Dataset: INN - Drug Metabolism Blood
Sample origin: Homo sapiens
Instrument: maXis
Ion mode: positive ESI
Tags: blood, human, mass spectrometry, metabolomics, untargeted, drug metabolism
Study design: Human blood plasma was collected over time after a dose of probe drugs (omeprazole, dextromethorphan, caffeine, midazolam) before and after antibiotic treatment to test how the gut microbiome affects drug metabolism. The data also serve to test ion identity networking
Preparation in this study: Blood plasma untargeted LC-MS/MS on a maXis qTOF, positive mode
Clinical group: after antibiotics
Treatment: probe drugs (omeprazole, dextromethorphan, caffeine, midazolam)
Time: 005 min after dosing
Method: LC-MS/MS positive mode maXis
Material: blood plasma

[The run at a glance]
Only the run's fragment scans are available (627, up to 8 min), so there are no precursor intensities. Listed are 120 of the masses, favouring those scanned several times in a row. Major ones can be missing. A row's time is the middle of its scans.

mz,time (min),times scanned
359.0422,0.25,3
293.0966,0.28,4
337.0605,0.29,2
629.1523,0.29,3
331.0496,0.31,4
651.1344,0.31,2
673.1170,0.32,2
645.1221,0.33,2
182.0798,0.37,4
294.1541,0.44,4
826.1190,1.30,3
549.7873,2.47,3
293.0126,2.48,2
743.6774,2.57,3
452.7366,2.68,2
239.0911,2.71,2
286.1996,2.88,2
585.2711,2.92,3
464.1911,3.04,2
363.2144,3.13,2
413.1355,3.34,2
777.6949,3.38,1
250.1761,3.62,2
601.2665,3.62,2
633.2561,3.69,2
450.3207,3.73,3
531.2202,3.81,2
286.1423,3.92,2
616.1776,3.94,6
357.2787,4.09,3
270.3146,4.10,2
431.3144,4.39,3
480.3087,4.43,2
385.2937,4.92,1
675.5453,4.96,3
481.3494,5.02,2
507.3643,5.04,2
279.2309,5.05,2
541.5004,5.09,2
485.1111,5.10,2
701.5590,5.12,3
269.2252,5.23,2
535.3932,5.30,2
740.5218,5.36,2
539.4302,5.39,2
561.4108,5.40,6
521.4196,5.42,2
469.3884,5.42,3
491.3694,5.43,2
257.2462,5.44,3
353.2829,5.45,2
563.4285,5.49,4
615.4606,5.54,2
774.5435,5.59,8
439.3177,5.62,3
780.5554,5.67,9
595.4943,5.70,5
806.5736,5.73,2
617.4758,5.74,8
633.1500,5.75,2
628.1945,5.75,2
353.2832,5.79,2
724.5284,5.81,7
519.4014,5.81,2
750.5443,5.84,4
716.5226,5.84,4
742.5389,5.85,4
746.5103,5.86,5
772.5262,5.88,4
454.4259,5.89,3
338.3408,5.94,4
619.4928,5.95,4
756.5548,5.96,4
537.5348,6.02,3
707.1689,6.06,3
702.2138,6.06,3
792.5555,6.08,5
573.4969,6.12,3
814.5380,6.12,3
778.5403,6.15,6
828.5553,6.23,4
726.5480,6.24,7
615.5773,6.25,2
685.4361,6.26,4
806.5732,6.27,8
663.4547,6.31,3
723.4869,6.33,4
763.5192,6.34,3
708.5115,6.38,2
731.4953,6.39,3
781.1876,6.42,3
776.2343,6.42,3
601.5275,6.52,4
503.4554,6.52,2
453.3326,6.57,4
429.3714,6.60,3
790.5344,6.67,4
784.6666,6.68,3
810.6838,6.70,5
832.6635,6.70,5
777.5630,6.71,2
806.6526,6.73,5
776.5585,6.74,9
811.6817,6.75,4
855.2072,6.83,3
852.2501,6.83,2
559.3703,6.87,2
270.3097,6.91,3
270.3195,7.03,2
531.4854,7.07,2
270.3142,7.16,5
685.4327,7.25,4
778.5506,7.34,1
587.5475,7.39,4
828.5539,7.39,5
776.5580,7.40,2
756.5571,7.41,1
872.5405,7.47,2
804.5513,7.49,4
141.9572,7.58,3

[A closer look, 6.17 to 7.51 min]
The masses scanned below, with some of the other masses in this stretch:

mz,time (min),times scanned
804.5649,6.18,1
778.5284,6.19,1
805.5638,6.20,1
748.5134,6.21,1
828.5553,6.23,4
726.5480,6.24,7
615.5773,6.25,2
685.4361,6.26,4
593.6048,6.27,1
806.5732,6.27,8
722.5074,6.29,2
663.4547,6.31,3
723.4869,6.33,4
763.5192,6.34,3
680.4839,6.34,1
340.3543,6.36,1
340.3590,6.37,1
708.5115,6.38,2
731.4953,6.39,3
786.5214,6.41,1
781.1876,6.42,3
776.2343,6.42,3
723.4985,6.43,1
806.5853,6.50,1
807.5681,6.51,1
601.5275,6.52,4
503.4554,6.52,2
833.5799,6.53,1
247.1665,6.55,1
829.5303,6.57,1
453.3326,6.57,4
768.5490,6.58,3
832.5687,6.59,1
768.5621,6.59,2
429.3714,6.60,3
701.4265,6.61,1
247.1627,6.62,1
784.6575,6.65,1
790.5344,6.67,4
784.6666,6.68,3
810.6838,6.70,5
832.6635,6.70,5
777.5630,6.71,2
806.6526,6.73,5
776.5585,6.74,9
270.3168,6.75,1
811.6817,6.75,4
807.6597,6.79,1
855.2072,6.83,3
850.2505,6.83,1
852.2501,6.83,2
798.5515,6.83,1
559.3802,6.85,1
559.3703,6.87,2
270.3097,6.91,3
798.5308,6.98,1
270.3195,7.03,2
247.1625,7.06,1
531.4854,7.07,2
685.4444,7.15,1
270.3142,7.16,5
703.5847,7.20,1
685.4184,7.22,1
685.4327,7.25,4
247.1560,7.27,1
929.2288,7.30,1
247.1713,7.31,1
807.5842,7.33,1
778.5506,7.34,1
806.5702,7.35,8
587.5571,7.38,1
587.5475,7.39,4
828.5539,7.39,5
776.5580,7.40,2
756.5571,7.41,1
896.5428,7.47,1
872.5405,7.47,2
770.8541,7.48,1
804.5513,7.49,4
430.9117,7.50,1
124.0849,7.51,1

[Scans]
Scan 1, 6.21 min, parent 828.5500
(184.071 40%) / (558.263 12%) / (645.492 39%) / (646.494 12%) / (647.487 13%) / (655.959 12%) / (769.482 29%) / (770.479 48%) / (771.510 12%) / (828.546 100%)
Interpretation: Neutral losses: C3H9N to 769.482. Probably PC 38:6, C46H80NO8P, as [M+Na]+. Another ion of the same compound would help confirm this. Estimated probability 0.88.

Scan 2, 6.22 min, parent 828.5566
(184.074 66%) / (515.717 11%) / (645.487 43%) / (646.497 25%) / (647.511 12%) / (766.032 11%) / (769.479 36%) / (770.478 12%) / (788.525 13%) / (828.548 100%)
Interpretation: The ion is C46H80NNaO8P+. Estimated probability 0.94. Class: Glycerophospholipids. Another ion of the same compound would help confirm this.

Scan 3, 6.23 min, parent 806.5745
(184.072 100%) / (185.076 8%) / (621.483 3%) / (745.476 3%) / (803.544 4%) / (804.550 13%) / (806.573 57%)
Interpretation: Appears at about the same time as scan 1, and the two masses fit one molecule, C46H80NO8P, as [M+Na]+ there and [M+H]+ here. Level 3: PC 38:6 | C46H80NO8P | [M+H]+.

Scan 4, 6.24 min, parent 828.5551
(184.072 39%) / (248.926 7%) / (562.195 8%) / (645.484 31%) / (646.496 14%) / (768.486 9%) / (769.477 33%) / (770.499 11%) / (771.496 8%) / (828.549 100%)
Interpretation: The ion is C46H80NNaO8P+. Estimated probability 0.95. Class: Glycerophospholipids. Another ion of the same compound would help confirm this.

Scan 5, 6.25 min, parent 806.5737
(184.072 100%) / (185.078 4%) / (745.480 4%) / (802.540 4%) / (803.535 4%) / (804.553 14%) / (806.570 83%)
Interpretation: Comes out with scan 1, and together they fit one molecule, C46H80NO8P, as [M+Na]+ there and [M+H]+ here. Fragments are those of a phosphatidylcholine. Mass fits PC 38:6, C46H80NO8P, as [M+H]+.

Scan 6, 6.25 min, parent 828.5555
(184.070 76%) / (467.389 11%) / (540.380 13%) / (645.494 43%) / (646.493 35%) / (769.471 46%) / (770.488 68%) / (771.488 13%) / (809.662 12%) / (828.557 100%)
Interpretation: The ion is C46H80NNaO8P+. Another ion of the same compound would help confirm this. Estimated probability 0.94.

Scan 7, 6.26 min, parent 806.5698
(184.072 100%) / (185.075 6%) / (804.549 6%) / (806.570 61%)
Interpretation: Appears at about the same time as scan 1, and together they fit one molecule, C46H80NO8P, as [M+Na]+ there and [M+H]+ here. phosphatidylcholine; PC 38:6; C46H80NO8P; [M+H]+.

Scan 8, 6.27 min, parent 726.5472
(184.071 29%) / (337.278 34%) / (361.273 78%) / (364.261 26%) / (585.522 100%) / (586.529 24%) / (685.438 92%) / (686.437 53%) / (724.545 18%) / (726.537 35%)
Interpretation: Neutral losses: C2H8NO4P to 585.522. Tentative composition C41H77NO7P+. Estimated probability 0.65. Class: Glycerophospholipids.

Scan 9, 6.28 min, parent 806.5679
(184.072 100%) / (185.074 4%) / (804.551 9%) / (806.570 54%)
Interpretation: Comes out with scan 1, and together they fit one molecule, C46H80NO8P, as [M+Na]+ there and [M+H]+ here. PC 38:6, C46H80NO8P, [M+H]+; phosphatidylcholine by its class-specific fragments.

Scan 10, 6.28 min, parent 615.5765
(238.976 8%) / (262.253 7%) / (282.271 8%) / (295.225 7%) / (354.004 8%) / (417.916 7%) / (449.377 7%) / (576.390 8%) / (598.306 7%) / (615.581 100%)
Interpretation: Tentative composition C38H76N2NaO2+. Another ion of the same compound would help confirm this.

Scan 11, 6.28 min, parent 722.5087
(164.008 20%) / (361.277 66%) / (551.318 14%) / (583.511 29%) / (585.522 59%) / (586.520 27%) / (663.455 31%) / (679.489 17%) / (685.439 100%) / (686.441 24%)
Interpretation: Tentative composition C39H74NNaO7P+. This spectrum alone may not be enough to confirm it. Estimated probability 0.52.

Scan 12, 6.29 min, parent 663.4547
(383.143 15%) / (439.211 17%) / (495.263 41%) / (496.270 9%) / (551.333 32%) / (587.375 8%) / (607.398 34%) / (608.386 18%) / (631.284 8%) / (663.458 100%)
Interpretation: Ion C42H64O4P+, likely [M+H]+ of C42H63O4P; structure open.

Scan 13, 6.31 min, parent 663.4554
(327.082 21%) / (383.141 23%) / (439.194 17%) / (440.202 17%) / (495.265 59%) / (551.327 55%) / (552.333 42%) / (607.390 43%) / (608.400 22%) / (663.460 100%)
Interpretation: Neutral losses: C4H8 to 607.390. Tentatively Tris(2,4-di-tert-butylphenyl)phosphate, CC(C)(C)c1ccc(OP(=O)(Oc2ccc(C(C)(C)C)cc2C(C)(C)C)Oc2ccc(C(C)(C)C)cc2C(C)(C)C)c(C(C)(C)C)c1 (C42H63O4P, [M+H]+). Estimated probability 0.52. Class: Organic phosphoric acids and derivatives.
Chance of each structure for C42H63O4P [M+H]+:
- Tris(2,4-di-tert-butylphenyl)phosphate, CC(C)(C)c1ccc(OP(=O)(Oc2ccc(C(C)(C)C)cc2C(C)(C)C)Oc2ccc(C(C)(C)C)cc2C(C)(C)C)c(C(C)(C)C)c1 0.52
- tris(2,6-ditert-butylphenyl) phosphate, CC(C)(C)c1cccc(C(C)(C)C)c1OP(=O)(Oc1c(C(C)(C)C)cccc1C(C)(C)C)Oc1c(C(C)(C)C)cccc1C(C)(C)C 0.05
- none of these 0.43

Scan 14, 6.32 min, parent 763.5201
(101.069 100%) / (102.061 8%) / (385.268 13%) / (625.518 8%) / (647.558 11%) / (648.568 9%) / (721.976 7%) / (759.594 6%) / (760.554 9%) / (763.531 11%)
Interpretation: Tentative composition C42H77NaO8P+. Another ion of the same compound would help confirm this. Much of the strong signal is not assigned to this ion.

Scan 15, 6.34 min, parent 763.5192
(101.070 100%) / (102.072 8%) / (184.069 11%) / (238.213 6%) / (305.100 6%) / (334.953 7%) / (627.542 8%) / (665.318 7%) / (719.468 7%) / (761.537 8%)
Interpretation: Tentative composition C42H77NaO8P+. Another ion of the same compound would help confirm this. Much of the strong signal is not assigned to this ion.

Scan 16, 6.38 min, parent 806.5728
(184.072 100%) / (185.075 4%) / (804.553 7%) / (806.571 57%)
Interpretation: Elutes with scan 1, and the two masses fit one molecule, C46H80NO8P, as [M+Na]+ there and [M+H]+ here. [M+H]+ of PC 38:6, C46H80NO8P (rule-based lipid annotation).

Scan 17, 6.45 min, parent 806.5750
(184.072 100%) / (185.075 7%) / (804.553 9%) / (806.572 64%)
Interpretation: This mass peaks at the same time as that of scan 1, and the two masses fit one molecule, C46H80NO8P, as [M+Na]+ there and [M+H]+ here. So this ion is probably C46H81NO8P+.

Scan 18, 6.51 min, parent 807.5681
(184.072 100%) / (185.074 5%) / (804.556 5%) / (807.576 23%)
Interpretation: Probably PC 38:6, C46H80NO8P, as [M+H]+. The selected precursor is its M+1 isotope peak. Estimated probability 0.74.

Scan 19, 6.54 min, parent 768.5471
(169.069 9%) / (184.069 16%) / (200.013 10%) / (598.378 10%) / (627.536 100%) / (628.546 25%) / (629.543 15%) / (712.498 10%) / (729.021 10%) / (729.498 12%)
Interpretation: Fragments: 712.498 C39H71NO8P+, 627.536 C41H71O4+, 200.013 C7H7NO4P+. Probably PE 38:4, C43H78NO8P, as [M+H]+. Estimated probability 0.75.

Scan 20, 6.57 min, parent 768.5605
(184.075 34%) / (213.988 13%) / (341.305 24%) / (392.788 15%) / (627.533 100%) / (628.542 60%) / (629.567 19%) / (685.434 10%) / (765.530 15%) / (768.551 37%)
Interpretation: Tentative composition C43H79NO8P+. Estimated probability 0.81. Class: Glycerophospholipids.

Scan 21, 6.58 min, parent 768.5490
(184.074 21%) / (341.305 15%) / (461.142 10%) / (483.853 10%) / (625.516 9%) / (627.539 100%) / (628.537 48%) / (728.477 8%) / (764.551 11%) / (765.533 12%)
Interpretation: Assigned ions: 627.539 C41H71O4+, 341.305 C21H41O3+. Tentative composition C43H79NO8P+. Estimated probability 0.83. Class: Glycerophospholipids.

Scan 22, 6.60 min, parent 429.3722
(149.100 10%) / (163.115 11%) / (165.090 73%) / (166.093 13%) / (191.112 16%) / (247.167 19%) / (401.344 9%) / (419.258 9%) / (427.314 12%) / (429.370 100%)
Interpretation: Peaks explained: 401.344 C27H45O2+, 247.167 C16H23O2+, 165.090 C10H13O2+. The ion is C29H49O2+. Estimated probability 0.91.

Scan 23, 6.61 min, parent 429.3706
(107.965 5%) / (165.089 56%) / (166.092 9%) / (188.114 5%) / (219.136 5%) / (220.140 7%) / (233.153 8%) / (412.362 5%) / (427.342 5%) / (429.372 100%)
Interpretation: The ion is C29H49O2+. This scan alone may not settle the call.

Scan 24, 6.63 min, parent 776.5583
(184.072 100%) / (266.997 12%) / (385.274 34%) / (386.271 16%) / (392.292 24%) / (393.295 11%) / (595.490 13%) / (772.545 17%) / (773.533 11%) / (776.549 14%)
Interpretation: Tentative composition C45H79NO7P+. Estimated probability 0.72.

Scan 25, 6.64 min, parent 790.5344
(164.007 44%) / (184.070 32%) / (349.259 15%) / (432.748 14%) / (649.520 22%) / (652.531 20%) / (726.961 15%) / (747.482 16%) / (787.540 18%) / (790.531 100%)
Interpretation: Neutral losses: C2H8NO4P to 649.520. The ion is C45H77NO8P+. This scan alone may not settle the call.

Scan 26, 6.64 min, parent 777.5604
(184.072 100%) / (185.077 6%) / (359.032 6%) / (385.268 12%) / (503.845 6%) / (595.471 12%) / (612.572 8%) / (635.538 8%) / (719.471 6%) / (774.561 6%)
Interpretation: Tentative composition C45H79NO7P+.

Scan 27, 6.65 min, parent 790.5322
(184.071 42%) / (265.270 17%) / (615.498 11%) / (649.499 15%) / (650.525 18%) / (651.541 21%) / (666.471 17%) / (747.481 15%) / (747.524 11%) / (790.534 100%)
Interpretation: Neutral losses: HNCO to 747.524. Tentative composition C45H77NO8P+. This scan alone may not settle the call.

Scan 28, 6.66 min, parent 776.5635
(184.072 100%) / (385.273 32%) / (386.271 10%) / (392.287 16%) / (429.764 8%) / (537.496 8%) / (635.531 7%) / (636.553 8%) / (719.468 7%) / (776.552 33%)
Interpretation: Tentative composition C45H79NO7P+. Estimated probability 0.85. Class: Glycerophospholipids. This scan alone may not settle the call.

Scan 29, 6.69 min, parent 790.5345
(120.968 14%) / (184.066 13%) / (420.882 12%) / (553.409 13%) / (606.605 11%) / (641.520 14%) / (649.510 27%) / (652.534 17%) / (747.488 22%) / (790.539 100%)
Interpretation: Neutral losses: C2H8NO4P to 649.510. Tentative composition C45H77NO8P+. This scan alone may not settle the call.

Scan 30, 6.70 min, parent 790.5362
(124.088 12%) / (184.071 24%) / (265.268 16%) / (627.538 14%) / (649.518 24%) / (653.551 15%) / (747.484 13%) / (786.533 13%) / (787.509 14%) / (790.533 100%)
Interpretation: Neutral losses: C2H8NO4P to 649.518. The ion is C45H77NO8P+. This scan alone may not settle the call.

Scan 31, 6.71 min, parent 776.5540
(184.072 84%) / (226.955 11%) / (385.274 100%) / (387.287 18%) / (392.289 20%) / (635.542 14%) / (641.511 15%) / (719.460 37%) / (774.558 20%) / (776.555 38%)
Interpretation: The ion is C45H79NO7P+. Estimated probability 0.92. Class: Glycerophospholipids. This scan alone may not settle the call.

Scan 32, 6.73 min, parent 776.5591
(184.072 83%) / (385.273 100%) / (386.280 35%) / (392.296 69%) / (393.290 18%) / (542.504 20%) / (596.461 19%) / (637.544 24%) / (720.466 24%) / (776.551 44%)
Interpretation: Tentative composition C45H79NO7P+. Estimated probability 0.89. Class: Glycerophospholipids.

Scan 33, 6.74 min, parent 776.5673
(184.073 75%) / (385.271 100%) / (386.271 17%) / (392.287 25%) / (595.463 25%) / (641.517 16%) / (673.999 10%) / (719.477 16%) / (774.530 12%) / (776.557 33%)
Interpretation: Tentative composition C45H79NO7P+. Estimated probability 0.81. Class: Glycerophospholipids. This scan alone may not settle the call.

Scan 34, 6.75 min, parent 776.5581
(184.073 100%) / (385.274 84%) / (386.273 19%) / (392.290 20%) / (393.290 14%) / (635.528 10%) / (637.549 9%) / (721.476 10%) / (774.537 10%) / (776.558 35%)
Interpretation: Assigned product ions: 392.290 C20H43NO4P+, 184.073 C5H15NO4P+. Tentative composition C45H79NO7P+. Estimated probability 0.82. Class: Glycerophospholipids.

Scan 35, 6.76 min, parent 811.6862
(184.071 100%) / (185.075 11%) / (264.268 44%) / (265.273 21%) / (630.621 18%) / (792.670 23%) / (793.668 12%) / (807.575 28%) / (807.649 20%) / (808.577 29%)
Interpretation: Neutral losses: H2O to 793.668.

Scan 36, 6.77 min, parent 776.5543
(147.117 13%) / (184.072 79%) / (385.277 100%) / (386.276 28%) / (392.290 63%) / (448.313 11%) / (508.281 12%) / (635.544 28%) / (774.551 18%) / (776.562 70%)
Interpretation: Tentative composition C45H79NO7P+. Estimated probability 0.83. Class: Glycerophospholipids.

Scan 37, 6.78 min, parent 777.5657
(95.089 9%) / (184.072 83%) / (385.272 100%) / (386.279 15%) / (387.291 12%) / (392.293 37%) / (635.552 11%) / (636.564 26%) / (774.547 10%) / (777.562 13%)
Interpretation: The ion is C45H79NO7P+. Estimated probability 0.91. Class: Glycerophospholipids. The selected precursor is its M+1 isotope peak.

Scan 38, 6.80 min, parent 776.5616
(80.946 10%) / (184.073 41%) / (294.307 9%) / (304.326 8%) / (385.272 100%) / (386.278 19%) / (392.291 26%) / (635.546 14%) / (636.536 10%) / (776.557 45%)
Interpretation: The ion is C45H79NO7P+. Estimated probability 0.99. Class: Glycerophospholipids.

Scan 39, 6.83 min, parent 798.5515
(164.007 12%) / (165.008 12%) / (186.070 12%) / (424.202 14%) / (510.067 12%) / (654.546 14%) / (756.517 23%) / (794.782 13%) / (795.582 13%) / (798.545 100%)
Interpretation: Tentative composition C45H78NNaO7P+. Another ion of the same compound would help confirm this.

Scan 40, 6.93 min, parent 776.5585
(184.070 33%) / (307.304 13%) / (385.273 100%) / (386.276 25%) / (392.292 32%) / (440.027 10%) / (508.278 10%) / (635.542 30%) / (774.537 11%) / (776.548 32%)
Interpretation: The ion is C45H79NO7P+. Estimated probability 0.98. Class: Glycerophospholipids.

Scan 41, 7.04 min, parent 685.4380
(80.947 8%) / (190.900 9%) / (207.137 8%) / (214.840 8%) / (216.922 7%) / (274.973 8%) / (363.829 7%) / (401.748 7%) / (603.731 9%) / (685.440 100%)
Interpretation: Reads as siloxane background ion. This scan alone may not settle the call. Estimated probability 0.91.

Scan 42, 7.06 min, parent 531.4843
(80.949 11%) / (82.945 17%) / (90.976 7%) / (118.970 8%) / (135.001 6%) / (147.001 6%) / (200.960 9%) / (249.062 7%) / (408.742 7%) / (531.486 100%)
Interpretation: The ion is C32H64N2NaO2+. Another ion of the same compound would help confirm this.

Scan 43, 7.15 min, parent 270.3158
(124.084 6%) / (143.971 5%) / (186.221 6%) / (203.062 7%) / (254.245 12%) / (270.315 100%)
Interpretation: The ion is C18H40N+.

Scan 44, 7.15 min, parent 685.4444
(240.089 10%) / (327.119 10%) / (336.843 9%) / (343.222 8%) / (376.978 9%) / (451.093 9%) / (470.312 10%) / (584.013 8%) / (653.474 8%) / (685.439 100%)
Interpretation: Reads as siloxane background ion. This scan alone may not settle the call. Estimated probability 0.58.

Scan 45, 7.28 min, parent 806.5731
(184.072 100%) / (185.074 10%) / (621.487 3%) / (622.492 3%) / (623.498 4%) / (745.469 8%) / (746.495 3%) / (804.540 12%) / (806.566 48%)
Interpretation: phosphatidylcholine; PC 38:6; C46H80NO8P; [M+H]+.

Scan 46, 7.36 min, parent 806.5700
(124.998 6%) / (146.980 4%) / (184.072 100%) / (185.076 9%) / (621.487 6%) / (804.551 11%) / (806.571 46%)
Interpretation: Ion C46H81NO8P+, likely [M+H]+ of C46H80NO8P; structure open. Estimated probability 0.92. Class: Glycerophospholipids.

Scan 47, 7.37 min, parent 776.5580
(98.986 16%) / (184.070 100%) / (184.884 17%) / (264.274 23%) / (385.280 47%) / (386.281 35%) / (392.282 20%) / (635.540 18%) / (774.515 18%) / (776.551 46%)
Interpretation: Neutral losses: C2H8NO4P to 635.540. Tentative composition C45H79NO7P+. This scan alone may not settle the call.

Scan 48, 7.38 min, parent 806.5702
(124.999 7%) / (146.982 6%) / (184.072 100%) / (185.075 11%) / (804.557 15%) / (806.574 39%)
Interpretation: Ion C46H81NO8P+, likely [M+H]+ of C46H80NO8P; structure open. Estimated probability 0.93. Class: Glycerophospholipids.

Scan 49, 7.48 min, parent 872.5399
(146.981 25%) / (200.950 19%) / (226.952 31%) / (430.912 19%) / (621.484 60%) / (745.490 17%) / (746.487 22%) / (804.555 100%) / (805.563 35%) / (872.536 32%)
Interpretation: Tentative composition C47H80NNaO10P+. Another ion of the same compound would help confirm this. Estimated probability 0.85.

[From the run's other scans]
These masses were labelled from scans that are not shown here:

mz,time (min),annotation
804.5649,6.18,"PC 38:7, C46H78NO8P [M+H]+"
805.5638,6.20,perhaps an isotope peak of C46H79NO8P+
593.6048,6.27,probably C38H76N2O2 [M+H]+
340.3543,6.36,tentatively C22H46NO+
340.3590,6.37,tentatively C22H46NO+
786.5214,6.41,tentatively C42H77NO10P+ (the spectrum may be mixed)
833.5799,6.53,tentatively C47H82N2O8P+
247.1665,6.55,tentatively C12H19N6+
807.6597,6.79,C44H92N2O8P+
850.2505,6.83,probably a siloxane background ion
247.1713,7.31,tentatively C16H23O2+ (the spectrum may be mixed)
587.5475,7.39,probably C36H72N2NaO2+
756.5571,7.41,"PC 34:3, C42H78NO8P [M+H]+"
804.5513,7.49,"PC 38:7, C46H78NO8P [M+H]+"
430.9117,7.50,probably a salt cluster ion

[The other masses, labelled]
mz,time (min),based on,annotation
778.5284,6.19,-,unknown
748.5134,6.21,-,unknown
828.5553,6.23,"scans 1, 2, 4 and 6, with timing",probably [M+Na]+ of the molecule that gives 806.5732 (PC 38:6)
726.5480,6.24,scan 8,tentatively C41H77NO7P+
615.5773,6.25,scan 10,tentatively C38H76N2NaO2+
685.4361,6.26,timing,"probably [M+Na]+ of the molecule that gives 663.4547 (tentatively Tris(2,4-di-tert-butylphenyl)phosphate), usually a lab contaminant"
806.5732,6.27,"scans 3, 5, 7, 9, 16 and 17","PC 38:6, C46H80NO8P [M+H]+"
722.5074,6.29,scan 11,tentatively C39H74NNaO7P+
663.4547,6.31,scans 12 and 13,"tentatively Tris(2,4-di-tert-butylphenyl)phosphate, C42H63O4P [M+H]+, usually a lab contaminant"
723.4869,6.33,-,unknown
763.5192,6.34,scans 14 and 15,tentatively C42H77NaO8P+ (the spectrum may be mixed)
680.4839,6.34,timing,"probably [M+NH4]+ of the molecule that gives 663.4547 (tentatively Tris(2,4-di-tert-butylphenyl)phosphate), usually a lab contaminant"
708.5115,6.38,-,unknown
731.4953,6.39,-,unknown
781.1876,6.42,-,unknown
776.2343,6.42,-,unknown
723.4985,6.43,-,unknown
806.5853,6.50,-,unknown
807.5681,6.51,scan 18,perhaps an isotope peak of C46H81NO8P+
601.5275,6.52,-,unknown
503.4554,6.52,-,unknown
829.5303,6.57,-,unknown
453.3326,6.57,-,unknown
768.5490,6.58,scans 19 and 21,"likely PE 38:4, C43H78NO8P [M+H]+"
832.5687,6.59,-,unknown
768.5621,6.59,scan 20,tentatively C43H79NO8P+
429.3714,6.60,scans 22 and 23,C29H49O2+
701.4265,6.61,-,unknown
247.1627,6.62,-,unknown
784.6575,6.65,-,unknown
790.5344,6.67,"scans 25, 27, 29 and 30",probably C45H77NO8P+
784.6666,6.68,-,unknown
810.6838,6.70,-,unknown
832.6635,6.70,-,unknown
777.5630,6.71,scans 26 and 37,perhaps an isotope peak of C45H79NO7P+
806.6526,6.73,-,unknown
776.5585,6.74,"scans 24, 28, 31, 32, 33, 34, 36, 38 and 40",tentatively C45H79NO7P+
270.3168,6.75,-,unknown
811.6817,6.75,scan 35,unknown
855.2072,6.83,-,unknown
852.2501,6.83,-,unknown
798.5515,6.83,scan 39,tentatively C45H78NNaO7P+
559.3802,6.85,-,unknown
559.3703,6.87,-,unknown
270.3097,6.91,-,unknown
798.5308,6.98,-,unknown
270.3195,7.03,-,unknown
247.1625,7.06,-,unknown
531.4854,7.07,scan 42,probably C32H64N2NaO2+
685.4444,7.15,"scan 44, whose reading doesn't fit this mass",unknown
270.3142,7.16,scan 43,probably C18H40N+
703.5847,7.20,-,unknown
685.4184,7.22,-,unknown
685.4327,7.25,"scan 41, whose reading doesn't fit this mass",unknown
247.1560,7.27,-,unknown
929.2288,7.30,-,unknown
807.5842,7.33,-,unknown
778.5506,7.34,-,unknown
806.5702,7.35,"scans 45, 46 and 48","PC 38:6, C46H80NO8P [M+H]+"
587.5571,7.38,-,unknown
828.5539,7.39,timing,probably [M+Na]+ of the molecule that gives 806.5702 (PC 38:6)
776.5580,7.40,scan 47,tentatively C45H79NO7P+
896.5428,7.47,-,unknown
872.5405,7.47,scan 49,tentatively C47H80NNaO10P+
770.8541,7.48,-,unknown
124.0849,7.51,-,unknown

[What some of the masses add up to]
- At 6.27 min, 2 masses probably come from one molecule, PC 38:6 (C46H80NO8P): 806.5732 [M+H]+ and 828.5553 [M+Na]+.
- At 6.31 min, 3 masses probably come from one molecule, tentatively Tris(2,4-di-tert-butylphenyl)phosphate (C42H63O4P), usually a lab contaminant: 663.4547 [M+H]+, 685.4361 [M+Na]+ and 680.4839 [M+NH4]+.
- At 7.35 min, 2 masses probably come from one molecule, PC 38:6 (C46H80NO8P): 806.5702 [M+H]+ and 828.5539 [M+Na]+.